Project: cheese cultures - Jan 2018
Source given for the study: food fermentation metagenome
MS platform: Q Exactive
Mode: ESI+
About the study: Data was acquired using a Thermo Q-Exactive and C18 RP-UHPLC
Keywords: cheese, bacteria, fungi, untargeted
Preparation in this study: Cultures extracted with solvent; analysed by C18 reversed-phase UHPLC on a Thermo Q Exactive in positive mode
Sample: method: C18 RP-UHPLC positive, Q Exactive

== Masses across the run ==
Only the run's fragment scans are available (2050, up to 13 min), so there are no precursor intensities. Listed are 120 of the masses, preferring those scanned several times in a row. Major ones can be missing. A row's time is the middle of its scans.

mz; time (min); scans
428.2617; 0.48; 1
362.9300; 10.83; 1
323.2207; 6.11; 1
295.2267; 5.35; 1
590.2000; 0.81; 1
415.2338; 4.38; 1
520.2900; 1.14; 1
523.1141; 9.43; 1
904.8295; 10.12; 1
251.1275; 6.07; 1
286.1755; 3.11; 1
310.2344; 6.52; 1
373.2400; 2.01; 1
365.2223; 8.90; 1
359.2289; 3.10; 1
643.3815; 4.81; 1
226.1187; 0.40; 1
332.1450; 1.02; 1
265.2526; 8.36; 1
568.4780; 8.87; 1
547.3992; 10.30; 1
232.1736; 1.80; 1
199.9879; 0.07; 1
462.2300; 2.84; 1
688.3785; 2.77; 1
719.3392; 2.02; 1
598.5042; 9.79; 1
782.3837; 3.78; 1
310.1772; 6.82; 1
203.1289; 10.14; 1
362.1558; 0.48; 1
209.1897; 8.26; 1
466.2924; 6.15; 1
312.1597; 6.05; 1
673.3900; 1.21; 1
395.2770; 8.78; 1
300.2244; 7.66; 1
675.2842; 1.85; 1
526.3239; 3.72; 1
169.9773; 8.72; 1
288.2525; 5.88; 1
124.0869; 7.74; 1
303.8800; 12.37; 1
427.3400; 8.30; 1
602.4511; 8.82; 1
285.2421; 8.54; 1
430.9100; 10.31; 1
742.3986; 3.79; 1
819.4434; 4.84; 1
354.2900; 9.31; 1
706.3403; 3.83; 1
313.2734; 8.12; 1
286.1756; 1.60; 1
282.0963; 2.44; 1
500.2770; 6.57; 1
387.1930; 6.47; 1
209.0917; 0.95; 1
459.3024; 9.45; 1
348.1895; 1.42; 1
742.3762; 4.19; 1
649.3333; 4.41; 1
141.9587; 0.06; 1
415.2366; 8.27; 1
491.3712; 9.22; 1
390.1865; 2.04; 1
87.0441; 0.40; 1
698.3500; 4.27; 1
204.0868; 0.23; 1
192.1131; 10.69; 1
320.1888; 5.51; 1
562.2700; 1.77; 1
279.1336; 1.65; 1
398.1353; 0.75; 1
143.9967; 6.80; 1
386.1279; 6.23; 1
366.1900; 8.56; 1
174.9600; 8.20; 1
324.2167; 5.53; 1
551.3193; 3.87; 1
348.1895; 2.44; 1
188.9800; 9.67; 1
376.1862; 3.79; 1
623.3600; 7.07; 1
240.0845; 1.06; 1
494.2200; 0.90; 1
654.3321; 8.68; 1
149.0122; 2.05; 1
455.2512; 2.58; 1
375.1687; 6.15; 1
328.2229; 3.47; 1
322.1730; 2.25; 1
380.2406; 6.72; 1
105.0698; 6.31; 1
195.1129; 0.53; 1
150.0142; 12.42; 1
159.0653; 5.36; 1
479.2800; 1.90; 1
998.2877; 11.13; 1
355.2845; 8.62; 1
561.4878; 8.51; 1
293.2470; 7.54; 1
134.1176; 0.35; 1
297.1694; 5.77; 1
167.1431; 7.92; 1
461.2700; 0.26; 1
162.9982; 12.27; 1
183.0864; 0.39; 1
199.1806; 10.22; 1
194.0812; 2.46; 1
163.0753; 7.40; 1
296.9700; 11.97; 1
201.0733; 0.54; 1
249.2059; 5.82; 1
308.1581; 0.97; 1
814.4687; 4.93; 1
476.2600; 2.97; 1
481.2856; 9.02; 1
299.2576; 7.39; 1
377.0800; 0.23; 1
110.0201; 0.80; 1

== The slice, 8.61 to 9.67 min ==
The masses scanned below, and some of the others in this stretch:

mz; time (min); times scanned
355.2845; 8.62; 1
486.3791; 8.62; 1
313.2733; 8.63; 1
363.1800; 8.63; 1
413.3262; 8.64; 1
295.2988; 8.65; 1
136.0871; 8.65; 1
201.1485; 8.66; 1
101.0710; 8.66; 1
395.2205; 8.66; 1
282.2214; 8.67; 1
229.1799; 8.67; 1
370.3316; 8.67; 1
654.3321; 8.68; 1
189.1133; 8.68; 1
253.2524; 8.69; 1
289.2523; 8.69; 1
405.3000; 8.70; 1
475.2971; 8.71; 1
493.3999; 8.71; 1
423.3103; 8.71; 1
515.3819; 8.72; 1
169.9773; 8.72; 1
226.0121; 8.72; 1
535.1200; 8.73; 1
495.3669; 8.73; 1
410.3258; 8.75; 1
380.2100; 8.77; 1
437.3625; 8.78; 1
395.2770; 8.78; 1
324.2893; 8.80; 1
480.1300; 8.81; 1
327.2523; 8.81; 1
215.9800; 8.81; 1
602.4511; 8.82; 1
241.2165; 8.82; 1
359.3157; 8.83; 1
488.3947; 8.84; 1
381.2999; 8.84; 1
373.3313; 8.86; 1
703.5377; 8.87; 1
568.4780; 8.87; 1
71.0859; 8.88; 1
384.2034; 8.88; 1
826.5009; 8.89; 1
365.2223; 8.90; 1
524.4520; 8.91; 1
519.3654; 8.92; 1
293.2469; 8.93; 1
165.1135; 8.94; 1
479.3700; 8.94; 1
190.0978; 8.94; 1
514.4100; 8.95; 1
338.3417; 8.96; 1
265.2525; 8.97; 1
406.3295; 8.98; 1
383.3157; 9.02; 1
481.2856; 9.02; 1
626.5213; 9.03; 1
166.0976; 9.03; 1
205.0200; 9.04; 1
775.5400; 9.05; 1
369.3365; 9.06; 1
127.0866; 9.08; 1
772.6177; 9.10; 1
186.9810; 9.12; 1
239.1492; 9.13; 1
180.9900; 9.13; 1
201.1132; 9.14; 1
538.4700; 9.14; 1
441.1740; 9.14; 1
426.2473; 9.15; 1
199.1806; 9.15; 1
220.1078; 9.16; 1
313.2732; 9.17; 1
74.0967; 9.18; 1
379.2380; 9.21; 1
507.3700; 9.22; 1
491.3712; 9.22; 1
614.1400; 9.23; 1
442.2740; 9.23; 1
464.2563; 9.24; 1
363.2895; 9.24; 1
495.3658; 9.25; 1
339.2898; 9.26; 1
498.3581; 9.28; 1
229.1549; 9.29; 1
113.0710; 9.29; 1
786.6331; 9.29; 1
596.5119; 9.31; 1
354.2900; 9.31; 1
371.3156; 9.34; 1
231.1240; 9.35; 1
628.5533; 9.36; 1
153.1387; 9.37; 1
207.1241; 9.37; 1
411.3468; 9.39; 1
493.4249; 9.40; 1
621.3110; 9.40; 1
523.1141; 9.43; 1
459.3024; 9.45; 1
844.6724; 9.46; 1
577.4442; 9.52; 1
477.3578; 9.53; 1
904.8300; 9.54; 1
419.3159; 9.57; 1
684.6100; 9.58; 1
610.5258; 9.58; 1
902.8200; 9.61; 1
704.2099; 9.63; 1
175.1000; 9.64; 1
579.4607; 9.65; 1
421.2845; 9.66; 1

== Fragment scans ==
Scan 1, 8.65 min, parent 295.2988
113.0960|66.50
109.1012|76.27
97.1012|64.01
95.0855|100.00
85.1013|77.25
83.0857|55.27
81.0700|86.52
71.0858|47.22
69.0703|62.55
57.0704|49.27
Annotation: Composition C20H39O+; not identified further.

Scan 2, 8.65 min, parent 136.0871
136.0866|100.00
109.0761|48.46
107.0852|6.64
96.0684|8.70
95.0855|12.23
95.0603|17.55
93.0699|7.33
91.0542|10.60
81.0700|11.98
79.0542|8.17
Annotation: Assigned ions: 109.0761 C6H9N2+, 95.0603 C5H7N2+, 81.0700 C6H9+. Composition C7H10N3+; not identified further.

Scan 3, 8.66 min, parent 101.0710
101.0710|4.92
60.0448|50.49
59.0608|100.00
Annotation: Fragments: 60.0448 C2H6NO+, 59.0608 C2H7N2+. Composition C4H9N2O+; not identified further. Likely class: Carboxylic acids and derivatives.

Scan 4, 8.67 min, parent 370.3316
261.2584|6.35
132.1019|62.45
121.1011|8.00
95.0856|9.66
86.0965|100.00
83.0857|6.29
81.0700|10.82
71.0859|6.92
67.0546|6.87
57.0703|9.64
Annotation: Ion C22H44NO3+, likely [M+H]+ of C22H43NO3; structure open. Likely class: Carboxylic acids and derivatives.

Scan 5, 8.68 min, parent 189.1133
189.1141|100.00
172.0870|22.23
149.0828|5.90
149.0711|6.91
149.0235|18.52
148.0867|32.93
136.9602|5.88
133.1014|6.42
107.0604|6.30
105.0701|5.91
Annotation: Fragment formulas: 172.0870 C10H10N3+, 148.0867 C8H10N3+, 107.0604 C6H7N2+. Composition C10H13N4+; not identified further.

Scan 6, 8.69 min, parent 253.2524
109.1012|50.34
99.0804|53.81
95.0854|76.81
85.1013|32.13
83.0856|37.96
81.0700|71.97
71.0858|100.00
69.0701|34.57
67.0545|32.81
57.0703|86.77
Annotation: Composition C17H33O+; not identified further.

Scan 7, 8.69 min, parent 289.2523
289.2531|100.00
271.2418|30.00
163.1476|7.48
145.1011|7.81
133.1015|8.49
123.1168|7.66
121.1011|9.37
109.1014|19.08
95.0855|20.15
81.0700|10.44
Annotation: Peaks explained: 271.2418 C20H31+, 133.1015 C10H13+, 121.1011 C9H13+, 109.1014 C8H13+, 95.0855 C7H11+, 81.0700 C6H9+. Composition C20H33O+; not identified further. Likely class: Fatty Acyls.

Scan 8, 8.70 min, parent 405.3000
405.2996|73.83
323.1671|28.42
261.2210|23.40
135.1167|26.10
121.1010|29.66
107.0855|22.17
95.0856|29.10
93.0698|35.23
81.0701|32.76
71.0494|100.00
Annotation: Level 4: C25H40O4 | [M+H]+.

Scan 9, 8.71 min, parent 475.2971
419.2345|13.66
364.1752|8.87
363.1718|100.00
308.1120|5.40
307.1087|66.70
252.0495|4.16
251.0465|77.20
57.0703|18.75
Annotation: Fragment formulas: 363.1718 C20H28O4P+, 307.1087 C16H20O4P+, 251.0465 C12H12O4P+. Ion C28H44O4P+, likely [M+H]+ of C28H43O4P; structure open.

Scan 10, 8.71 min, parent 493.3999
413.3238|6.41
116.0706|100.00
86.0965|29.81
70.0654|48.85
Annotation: Ion C29H53N2O4+, likely [M+H]+ of C29H52N2O4; structure open.

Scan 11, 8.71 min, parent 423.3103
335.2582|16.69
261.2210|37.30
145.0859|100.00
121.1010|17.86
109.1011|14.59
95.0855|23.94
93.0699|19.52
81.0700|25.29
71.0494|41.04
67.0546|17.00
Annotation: Composition C25H43O5+; not identified further.

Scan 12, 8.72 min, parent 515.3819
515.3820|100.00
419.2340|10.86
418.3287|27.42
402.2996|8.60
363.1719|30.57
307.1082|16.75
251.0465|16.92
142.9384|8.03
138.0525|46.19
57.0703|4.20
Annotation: Comes out with scan 10, and together they fit one molecule, C29H52N2O4, as [M+H]+ there and [M+Na]+ here. The ion is then C29H52N2NaO4+.

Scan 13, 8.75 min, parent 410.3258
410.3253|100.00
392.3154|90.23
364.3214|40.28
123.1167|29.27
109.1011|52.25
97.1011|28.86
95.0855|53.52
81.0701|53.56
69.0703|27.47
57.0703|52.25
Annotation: Ion C24H44NO4+, likely [M+H]+ of C24H43NO4; structure open.

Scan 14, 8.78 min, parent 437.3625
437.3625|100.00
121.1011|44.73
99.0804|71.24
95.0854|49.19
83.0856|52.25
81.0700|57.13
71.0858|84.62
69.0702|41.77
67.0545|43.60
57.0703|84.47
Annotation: Peaks explained: 71.0858 C5H11+, 57.0703 C4H9+. Composition C27H49O4+; not identified further. Likely class: Glycerolipids.

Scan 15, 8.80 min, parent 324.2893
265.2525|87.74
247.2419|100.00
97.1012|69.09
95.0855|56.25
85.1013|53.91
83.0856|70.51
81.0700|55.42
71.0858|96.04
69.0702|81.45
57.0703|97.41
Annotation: Composition C20H38NO2+; not identified further.

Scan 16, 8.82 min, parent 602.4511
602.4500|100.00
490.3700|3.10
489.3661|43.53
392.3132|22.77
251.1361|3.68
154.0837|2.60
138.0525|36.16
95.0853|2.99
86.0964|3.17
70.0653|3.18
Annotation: Ion C33H61N3NaO5+, likely [M+Na]+ of C33H61N3O5; structure open.

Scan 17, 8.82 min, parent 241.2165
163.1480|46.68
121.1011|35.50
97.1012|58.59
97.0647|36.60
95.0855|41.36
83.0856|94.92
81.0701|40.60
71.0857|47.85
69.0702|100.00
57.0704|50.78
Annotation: Peaks explained: 97.1012 C7H13+, 83.0856 C6H11+, 69.0702 C5H9+. Level 3: related to FA 14:1, with +CH2 (+14.0157 Da). Ion C15H29O2+, neutral C15H28O2. Reads as one more CH2 (methylated form or homolog). Treat the relationship as a lead only.

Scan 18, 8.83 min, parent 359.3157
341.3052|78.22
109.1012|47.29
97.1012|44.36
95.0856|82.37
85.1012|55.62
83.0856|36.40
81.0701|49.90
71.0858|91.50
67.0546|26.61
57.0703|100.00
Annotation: Fragment formulas: 71.0858 C5H11+, 57.0703 C4H9+. [M+H]+ of MG 18:0, C21H42O4; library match, given at the level the spectrum supports. Branching and the place of the chain on the backbone are not determined.

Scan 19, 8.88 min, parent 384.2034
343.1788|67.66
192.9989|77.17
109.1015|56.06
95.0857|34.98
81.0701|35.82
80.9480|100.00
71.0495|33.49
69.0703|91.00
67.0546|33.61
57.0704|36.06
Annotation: Fragments with one fitting formula: 109.1015 C8H13+, 95.0857 C7H11+, 81.0701 C6H9+, 69.0703 C5H9+, 57.0704 C4H9+.

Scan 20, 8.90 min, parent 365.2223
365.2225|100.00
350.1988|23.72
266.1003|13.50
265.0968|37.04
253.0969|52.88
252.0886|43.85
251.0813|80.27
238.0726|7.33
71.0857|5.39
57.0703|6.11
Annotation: Peaks explained: 265.0968 C16H13N2O2+, 253.0969 C15H13N2O2+, 251.0813 C15H11N2O2+. Ion C23H29N2O2+, likely [M+H]+ of C23H28N2O2; structure open. Likely class: Anthracenes.
Chance of each structure for C23H28N2O2 [M+H]+: 1-(methylamino)-4-(octylamino)anthracene-9,10-dione, CCCCCCCCNc1ccc(NC)c2c1C(=O)c1ccccc1C2=O, p=47%; 1-(2-ethylhexylamino)-4-(methylamino)anthracene-9,10-dione, CCCCC(CC)CNc1ccc(NC)c2c1C(=O)c1ccccc1C2=O, p=18%; none of these, p=35%

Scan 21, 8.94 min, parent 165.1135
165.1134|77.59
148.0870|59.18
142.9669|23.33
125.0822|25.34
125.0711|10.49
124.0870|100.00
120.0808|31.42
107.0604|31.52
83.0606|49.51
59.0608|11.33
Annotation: Composition C8H13N4+; not identified further.

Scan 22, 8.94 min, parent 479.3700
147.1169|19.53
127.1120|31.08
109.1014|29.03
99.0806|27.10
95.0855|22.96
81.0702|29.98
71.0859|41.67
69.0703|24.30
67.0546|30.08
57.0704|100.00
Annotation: Composition C29H51O5+; not identified further. Likely class: Glycerolipids.

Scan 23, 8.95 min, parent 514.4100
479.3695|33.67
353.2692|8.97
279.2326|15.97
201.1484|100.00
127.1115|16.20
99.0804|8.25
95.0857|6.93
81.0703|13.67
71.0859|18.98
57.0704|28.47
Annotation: Fragment formulas: 279.2326 C18H31O2+, 201.1484 C11H21O3+, 127.1115 C8H15O+, 81.0703 C6H9+, 71.0859 C5H11+, 57.0704 C4H9+. Best ion formula, uncertain: C29H56NO6+.

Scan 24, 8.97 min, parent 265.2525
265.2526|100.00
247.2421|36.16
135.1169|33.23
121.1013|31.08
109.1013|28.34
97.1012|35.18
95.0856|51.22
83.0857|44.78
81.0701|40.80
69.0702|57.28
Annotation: The precursor loses H2O (water) to 247.2421. [M+H-H2O]+ of FA 18:1, C18H34O2; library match, given at the level the spectrum supports.

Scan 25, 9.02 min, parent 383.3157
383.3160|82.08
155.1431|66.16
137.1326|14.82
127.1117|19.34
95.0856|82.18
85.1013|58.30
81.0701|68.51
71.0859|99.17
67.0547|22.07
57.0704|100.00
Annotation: Composition C23H43O4+; not identified further. Likely class: Glycerolipids.

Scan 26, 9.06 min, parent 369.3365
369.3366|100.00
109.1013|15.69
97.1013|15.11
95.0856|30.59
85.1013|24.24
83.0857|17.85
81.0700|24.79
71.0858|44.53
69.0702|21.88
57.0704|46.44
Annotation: Composition C23H45O3+; not identified further.

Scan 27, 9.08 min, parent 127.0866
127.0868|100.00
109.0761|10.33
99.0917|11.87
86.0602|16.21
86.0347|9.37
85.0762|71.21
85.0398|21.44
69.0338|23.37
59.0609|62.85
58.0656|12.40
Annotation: Composition C6H11N2O+; not identified further.

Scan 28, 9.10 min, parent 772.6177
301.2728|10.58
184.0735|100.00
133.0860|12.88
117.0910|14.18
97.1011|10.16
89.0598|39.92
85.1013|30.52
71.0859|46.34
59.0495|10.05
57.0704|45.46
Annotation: [M+H]+ of PC O-36:2, C44H86NO7P (rule-based lipid annotation). Only the total of carbons and double bonds is known.

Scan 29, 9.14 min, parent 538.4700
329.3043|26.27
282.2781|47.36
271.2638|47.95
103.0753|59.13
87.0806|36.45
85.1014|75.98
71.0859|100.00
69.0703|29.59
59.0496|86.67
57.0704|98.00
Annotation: Composition C29H64NO7+; not identified further. Likely class: Organooxygen compounds.

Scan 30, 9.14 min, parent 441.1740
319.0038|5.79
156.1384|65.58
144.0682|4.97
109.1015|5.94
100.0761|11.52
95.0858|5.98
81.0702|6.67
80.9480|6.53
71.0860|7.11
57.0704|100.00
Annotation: Candidate ion formulas, none certain: C26H25N4OS+, score 0.37. Fragments with one fitting formula: 156.1384 C9H18NO+, 100.0761 C5H10NO+, 81.0702 C6H9+, 71.0860 C5H11+, 57.0704 C4H9+.

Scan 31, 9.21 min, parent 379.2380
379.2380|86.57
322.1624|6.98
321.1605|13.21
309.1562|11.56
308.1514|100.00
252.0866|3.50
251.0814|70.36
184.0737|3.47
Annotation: Fragments: 321.1605 C20H21N2O2+, 251.0814 C15H11N2O2+. Ion C24H31N2O2+, likely [M+H]+ of C24H30N2O2; structure open. Likely class: Anthracenes.
Chance of each structure for C24H30N2O2 [M+H]+: 1,4-bis(pentylamino)anthracene-9,10-dione, CCCCCNc1ccc(NCCCCC)c2c1C(=O)c1ccccc1C2=O, p=48%; 1,4-bis(3-methylbutylamino)anthracene-9,10-dione, CC(C)CCNc1ccc(NCCC(C)C)c2c1C(=O)c1ccccc1C2=O, p=5%; 1,4-bis(2-methylbutylamino)anthracene-9,10-dione, CCC(C)CNc1ccc(NCC(C)CC)c2c1C(=O)c1ccccc1C2=O, p=4%; 1,5-bis(pentylamino)anthracene-9,10-dione, CCCCCNc1cccc2c1C(=O)c1cccc(NCCCCC)c1C2=O, p=3%; none of these, p=40%

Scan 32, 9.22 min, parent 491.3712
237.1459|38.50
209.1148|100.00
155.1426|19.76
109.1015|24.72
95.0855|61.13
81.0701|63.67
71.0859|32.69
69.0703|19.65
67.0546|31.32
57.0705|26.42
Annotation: Fragments with one fitting formula: 95.0855 C7H11+, 81.0701 C6H9+, 71.0859 C5H11+, 67.0546 C5H7+, 57.0705 C4H9+.

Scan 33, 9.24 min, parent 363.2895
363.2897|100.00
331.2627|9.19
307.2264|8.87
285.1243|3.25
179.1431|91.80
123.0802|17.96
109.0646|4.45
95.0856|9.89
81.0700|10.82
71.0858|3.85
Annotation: Composition C23H39O3+; not identified further. Likely class: Fatty Acyls.

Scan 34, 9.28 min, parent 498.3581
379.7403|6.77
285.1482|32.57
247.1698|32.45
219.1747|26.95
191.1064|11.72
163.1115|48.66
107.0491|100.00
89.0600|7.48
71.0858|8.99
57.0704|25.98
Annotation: Composition C31H48NO4+; not identified further.

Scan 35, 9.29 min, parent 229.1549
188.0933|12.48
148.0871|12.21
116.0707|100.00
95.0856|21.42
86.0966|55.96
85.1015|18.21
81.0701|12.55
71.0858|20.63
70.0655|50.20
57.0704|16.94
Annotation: Fragment formulas: 116.0707 C5H10NO2+, 95.0856 C7H11+, 86.0966 C5H12N+, 70.0655 C4H8N+. Ion C11H21N2O3+, likely [M+H]+ of C11H20N2O3; structure open. Likely class: Carboxylic acids and derivatives.
Chance of each structure for C11H20N2O3 [M+H]+: Leucylproline, CC(C)CC(N)C(=O)N1CCCC1C(=O)O, p=18%; H-Ile-Pro-OH, CCC(C)C(N)C(=O)N1CCCC1C(=O)O, p=4%; none of these, p=78%

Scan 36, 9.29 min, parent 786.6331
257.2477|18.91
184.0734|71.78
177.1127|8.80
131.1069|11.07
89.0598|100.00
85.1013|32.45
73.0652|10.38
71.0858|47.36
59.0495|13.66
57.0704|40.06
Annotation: Fragments: 257.2477 C16H33O2+, 184.0734 C5H15NO4P+, 85.1013 C6H13+, 71.0858 C5H11+, 59.0495 C3H7O+, 57.0704 C4H9+. Formula only (level 4): ion C45H89NO7P+; adduct uncertain.

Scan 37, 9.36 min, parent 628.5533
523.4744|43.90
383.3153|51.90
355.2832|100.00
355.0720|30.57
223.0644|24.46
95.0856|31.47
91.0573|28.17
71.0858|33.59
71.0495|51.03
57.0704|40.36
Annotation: Composition C37H74NO6+; not identified further.

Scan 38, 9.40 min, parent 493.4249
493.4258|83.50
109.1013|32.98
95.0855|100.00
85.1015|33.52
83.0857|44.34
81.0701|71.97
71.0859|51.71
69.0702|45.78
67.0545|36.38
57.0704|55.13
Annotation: Fragments: 95.0855 C7H11+, 81.0701 C6H9+, 57.0704 C4H9+. Composition C31H57O4+; not identified further.

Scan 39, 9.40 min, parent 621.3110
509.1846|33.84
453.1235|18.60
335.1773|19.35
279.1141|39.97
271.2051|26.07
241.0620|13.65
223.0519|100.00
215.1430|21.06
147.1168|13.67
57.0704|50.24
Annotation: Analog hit: Bis (2,4-di-tert-butylphenyl) pentaerythritol diphosphite | CC(C)(C)c1ccc(OP2OCC3(CO2)COP(Oc2ccc(C(C)(C)C)cc2C(C)(C)C)OC3)c(C(C)(C)C)c1 | [M+H]+ | delta +15.9949 | +O. So [M+H]+ of C33H50O7P2. The scaffold is a hypothesis.

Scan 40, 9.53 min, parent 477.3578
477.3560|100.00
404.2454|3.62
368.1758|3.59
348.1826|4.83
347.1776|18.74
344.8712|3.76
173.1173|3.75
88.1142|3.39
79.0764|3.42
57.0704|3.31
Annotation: Fragments with one fitting formula: 173.1173 C9H17O3+, 57.0704 C4H9+.

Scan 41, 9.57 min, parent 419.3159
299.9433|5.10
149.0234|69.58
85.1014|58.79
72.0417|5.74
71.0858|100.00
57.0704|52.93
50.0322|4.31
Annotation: Assigned product ions: 149.0234 C8H5O3+, 85.1014 C6H13+, 71.0858 C5H11+, 57.0704 C4H9+. Formula C26H42O4 ([M+H]+), rings plus double bonds: 6. No structure assigned.

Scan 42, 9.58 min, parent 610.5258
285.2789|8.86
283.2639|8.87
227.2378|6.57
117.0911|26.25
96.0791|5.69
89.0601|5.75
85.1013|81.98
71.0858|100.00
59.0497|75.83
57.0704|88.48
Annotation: Ion C33H72NO8+, likely [M+NH4]+ of C33H68O8; structure open. Likely class: Organooxygen compounds.
Chance of each structure for C33H68O8 [M+NH4]+: CCCCCCCCCCCCOCC(C)OCC(C)OCC(C)OCC(C)OCC(C)OCC(C)OCC(C)O (in silico), p=13%; CCCCCCCCCCCCOC(C)COC(C)COC(C)COC(C)COC(C)COC(C)COC(C)CO (in silico), p=4%; none of these, p=83%

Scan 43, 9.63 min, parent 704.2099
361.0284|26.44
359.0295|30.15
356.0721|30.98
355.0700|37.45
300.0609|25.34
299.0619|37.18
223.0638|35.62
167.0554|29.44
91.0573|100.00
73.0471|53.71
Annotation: Likely siloxane background ion.

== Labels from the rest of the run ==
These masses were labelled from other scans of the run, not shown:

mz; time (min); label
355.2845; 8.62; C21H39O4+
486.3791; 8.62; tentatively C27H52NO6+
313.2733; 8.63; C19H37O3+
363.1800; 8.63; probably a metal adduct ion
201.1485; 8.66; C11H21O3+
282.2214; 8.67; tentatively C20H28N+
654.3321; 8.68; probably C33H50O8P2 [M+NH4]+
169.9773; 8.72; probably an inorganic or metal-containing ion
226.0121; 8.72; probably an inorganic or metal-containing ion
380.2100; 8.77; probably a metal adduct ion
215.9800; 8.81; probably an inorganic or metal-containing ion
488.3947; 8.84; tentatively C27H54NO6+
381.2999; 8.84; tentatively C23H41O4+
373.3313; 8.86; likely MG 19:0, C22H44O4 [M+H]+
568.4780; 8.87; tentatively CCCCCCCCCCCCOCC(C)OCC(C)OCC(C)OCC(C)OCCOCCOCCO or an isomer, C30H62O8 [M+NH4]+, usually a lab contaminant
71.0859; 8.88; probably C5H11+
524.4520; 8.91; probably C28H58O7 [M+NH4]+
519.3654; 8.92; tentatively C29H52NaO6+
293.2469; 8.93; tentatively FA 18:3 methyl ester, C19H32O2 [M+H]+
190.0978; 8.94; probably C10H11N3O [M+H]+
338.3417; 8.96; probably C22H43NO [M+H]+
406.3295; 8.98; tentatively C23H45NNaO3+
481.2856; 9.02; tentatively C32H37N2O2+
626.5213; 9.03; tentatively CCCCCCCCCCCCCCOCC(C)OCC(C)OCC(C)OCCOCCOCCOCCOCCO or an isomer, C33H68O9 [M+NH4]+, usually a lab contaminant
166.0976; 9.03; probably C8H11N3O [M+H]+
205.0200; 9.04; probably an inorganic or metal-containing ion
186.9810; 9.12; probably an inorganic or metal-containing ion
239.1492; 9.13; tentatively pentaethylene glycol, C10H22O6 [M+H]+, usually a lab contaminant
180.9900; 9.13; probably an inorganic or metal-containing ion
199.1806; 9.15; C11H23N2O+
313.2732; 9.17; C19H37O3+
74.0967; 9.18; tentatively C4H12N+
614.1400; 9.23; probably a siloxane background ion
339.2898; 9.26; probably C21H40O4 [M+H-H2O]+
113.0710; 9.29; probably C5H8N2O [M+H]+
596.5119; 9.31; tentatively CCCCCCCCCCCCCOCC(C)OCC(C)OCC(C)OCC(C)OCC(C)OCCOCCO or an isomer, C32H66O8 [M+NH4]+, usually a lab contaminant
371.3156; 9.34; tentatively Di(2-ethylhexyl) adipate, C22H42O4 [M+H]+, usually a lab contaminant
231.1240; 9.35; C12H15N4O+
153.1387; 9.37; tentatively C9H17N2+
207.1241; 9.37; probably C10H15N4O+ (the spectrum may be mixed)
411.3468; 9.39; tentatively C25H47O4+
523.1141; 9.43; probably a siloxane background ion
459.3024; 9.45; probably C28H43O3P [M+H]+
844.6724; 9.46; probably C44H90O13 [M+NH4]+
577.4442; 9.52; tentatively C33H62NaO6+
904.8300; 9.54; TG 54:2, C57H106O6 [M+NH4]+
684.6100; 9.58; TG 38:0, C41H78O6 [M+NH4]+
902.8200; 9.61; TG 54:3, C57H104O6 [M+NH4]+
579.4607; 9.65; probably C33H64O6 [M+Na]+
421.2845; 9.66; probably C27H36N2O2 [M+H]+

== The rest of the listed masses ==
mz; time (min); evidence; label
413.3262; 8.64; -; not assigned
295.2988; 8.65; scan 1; C20H39O+
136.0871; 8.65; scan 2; C7H10N3+
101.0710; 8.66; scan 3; C4H9N2O+
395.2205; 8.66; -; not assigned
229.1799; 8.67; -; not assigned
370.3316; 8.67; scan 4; probably C22H43NO3 [M+H]+
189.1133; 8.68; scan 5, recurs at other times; C10H13N4+ (perhaps background, or a peak's tail)
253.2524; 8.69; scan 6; C17H33O+
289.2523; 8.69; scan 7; C20H33O+
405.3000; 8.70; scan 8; probably C25H40O4 [M+H]+
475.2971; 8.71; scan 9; probably C28H43O4P [M+H]+
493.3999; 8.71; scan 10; probably C29H52N2O4 [M+H]+
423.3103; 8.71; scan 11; C25H43O5+
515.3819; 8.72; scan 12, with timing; probably [M+Na]+ of the molecule that gives 493.3999 (C29H52N2O4)
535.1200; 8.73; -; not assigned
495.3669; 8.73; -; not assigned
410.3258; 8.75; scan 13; probably C24H43NO4 [M+H]+
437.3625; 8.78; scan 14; C27H49O4+
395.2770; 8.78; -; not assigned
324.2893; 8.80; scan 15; C20H38NO2+
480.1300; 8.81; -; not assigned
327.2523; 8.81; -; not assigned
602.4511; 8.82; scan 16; probably C33H61N3O5 [M+Na]+
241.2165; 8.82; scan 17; C15H29O2+
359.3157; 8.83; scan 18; putatively MG 18:0, C21H42O4 [M+H]+
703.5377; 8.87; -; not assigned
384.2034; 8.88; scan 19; not assigned
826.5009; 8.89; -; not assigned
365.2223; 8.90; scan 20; probably C23H28N2O2 [M+H]+
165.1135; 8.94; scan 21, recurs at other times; C8H13N4+ (perhaps background, or a peak's tail)
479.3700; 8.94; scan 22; C29H51O5+
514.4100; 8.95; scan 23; tentatively C29H56NO6+
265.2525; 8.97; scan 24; putatively FA 18:1, C18H34O2 [M+H-H2O]+
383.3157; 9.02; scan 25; C23H43O4+
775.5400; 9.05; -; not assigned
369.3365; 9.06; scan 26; C23H45O3+
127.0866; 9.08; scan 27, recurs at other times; C6H11N2O+ (perhaps background, or a peak's tail)
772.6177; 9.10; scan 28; PC O-36:2, C44H86NO7P [M+H]+
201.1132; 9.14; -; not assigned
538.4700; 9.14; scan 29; C29H64NO7+
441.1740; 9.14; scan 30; not assigned
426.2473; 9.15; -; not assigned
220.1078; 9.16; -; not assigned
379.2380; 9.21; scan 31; probably C24H30N2O2 [M+H]+
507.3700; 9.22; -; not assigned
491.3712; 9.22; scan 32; not assigned
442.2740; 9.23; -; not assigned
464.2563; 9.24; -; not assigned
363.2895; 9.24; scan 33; C23H39O3+
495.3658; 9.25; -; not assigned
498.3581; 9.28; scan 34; C31H48NO4+
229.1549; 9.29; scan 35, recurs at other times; probably C11H20N2O3 [M+H]+ (perhaps background, or a peak's tail)
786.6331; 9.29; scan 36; C45H89NO7P+
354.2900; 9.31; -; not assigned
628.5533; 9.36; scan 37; C37H74NO6+
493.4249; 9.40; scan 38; C31H57O4+
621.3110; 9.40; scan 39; probably C33H50O7P2 [M+H]+
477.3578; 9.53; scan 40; not assigned
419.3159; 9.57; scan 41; probably C26H42O4 [M+H]+
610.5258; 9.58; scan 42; probably C33H68O8 [M+NH4]+
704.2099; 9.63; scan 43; probably a siloxane background ion
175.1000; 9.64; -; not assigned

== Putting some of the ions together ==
- At 8.71 min, 2 masses probably come from one molecule, C29H52N2O4: 493.3999 [M+H]+ and 515.3819 [M+Na]+.